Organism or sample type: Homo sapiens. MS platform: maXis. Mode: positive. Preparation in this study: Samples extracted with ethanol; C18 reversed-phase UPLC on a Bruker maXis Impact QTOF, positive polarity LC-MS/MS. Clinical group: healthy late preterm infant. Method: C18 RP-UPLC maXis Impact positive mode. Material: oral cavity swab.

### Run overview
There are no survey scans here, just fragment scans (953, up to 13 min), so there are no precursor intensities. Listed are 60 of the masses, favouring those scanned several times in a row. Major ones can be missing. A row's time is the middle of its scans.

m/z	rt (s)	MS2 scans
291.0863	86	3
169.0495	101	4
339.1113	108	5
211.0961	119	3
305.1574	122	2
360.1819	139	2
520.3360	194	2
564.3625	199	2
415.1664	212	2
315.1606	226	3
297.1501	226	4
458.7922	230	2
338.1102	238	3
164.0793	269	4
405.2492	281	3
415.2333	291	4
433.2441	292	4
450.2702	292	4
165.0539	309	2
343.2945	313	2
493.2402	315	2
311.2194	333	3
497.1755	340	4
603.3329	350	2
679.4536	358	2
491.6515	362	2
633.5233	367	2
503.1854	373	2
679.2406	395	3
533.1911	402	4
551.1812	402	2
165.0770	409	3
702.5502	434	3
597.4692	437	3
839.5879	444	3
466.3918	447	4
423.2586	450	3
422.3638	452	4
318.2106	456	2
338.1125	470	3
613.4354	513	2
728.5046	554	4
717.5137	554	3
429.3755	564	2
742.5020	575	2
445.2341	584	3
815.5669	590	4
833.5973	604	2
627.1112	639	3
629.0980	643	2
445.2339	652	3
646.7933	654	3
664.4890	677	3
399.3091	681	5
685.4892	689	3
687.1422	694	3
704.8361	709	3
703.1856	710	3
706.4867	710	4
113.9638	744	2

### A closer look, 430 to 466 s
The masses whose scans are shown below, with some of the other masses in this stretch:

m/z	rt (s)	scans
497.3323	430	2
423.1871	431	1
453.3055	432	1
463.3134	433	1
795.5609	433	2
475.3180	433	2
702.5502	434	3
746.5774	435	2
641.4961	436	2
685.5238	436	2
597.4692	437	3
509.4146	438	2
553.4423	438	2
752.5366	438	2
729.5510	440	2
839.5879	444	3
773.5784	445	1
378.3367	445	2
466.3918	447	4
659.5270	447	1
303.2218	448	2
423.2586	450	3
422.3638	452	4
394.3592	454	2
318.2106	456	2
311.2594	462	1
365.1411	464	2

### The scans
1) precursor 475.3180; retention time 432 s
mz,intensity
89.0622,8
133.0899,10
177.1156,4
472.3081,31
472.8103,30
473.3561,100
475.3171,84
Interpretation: Tentative composition C27H43N2O5+. The call may need more than this one scan. Much of the strong signal is not assigned to this ion.

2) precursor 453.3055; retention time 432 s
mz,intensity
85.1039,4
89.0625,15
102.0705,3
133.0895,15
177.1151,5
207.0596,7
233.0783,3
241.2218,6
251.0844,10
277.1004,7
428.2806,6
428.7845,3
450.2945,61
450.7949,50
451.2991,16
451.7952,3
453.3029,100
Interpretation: Tentative composition C22H45O9+. The call may need more than this one scan. Much of the strong signal is not assigned to this ion.

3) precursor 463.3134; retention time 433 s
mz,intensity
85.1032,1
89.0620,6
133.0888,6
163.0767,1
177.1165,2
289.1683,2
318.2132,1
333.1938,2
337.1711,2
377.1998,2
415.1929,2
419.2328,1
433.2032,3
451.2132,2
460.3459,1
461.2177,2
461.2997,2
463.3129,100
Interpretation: Tentative composition C24H44N2NaO5+. Another ion of the same compound would help confirm this.

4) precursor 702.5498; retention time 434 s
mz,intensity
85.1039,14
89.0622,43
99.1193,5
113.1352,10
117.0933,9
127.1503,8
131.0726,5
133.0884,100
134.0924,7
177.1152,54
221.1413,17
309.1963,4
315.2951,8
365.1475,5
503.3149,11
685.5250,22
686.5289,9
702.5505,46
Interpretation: Losses from the precursor: NH3 to 685.5250. Low-mass fragments fit 127.1503 C9H19+.

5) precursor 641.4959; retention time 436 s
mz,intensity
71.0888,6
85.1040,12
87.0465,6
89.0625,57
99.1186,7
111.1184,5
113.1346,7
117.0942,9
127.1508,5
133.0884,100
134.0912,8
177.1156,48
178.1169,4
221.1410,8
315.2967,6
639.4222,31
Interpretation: Low-mass fragments fit 113.1346 C8H17+, 111.1184 C8H15+, 99.1186 C7H15+.

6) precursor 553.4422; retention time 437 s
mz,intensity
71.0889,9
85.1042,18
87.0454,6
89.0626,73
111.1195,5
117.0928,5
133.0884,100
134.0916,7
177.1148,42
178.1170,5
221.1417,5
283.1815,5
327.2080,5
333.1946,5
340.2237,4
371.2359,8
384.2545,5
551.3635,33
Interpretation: Tentative composition C28H61N2O8+. Another ion of the same compound would help confirm this. Estimated probability 0.90.
Peaks:
  m/z 87.0454 C4H7O2+
  m/z 117.0928 C6H13O2+
  m/z 371.2359 C15H35N2O8+

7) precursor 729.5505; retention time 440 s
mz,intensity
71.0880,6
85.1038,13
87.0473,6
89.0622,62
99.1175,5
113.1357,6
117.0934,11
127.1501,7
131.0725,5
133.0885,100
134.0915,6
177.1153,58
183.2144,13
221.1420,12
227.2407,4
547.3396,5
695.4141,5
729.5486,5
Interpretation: Low-mass fragments fit 127.1501 C9H19+, 99.1175 C7H15+.

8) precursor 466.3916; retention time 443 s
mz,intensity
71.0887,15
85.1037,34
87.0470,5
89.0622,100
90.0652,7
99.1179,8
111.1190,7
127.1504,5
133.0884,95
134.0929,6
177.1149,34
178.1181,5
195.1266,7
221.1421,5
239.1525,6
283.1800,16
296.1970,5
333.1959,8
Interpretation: Low-mass fragments fit 127.1504 C9H19+, 111.1190 C8H15+, 99.1179 C7H15+.

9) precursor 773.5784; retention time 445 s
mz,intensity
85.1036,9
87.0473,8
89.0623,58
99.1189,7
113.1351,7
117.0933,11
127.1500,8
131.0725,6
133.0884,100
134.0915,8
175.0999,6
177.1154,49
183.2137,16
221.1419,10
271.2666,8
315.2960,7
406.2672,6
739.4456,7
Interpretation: Low-mass fragments fit 127.1500 C9H19+, 99.1189 C7H15+.

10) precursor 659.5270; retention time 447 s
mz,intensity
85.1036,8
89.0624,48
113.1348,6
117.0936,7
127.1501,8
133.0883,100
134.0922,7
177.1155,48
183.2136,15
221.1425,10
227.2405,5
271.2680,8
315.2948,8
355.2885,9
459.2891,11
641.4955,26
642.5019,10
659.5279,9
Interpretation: Tentative composition C39H72NaO6+. The call may need more than this one scan. Much of the strong signal is not assigned to this ion.

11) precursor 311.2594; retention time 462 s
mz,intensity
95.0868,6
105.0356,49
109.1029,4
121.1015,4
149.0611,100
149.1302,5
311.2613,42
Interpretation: Candidate ion formulas, none certain: C19H35O3+ 0.78. Assuming C19H35O3+: assigned ions: 121.1015 C9H13+, 109.1029 C8H13+, 105.0356 C7H5O+, 95.0868 C7H11+.

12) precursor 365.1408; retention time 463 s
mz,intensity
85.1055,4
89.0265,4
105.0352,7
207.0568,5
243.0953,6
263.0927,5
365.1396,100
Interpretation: Tentative composition C20H22NaO5+. This scan alone may not settle the call.

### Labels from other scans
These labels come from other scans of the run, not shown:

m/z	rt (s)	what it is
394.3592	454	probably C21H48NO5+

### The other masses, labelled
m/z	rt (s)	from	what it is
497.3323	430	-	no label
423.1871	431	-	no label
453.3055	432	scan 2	tentatively C22H45O9+ (the spectrum may be mixed)
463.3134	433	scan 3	tentatively C24H44N2NaO5+
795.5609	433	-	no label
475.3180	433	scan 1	tentatively C27H43N2O5+ (the spectrum may be mixed)
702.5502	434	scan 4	no label
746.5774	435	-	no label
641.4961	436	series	probably a PEG-type polymer or detergent, one of a series with steps of C2H4O
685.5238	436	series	probably a PEG-type polymer or detergent, one of a series with steps of C2H4O
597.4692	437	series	probably a PEG-type polymer or detergent, one of a series with steps of C2H4O
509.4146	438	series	probably a PEG-type polymer or detergent, one of a series with steps of C2H4O
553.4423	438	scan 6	tentatively C28H61N2O8+
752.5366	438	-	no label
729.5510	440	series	probably a PEG-type polymer or detergent, one of a series with steps of C2H4O
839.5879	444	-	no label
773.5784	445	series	probably a PEG-type polymer or detergent, one of a series with steps of C2H4O
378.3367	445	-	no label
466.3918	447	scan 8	no label
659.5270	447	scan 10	tentatively C39H72NaO6+ (the spectrum may be mixed)
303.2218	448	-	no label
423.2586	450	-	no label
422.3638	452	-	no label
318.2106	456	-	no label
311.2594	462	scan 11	no label
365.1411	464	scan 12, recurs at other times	tentatively C20H22NaO5+ (perhaps background, or a peak's tail)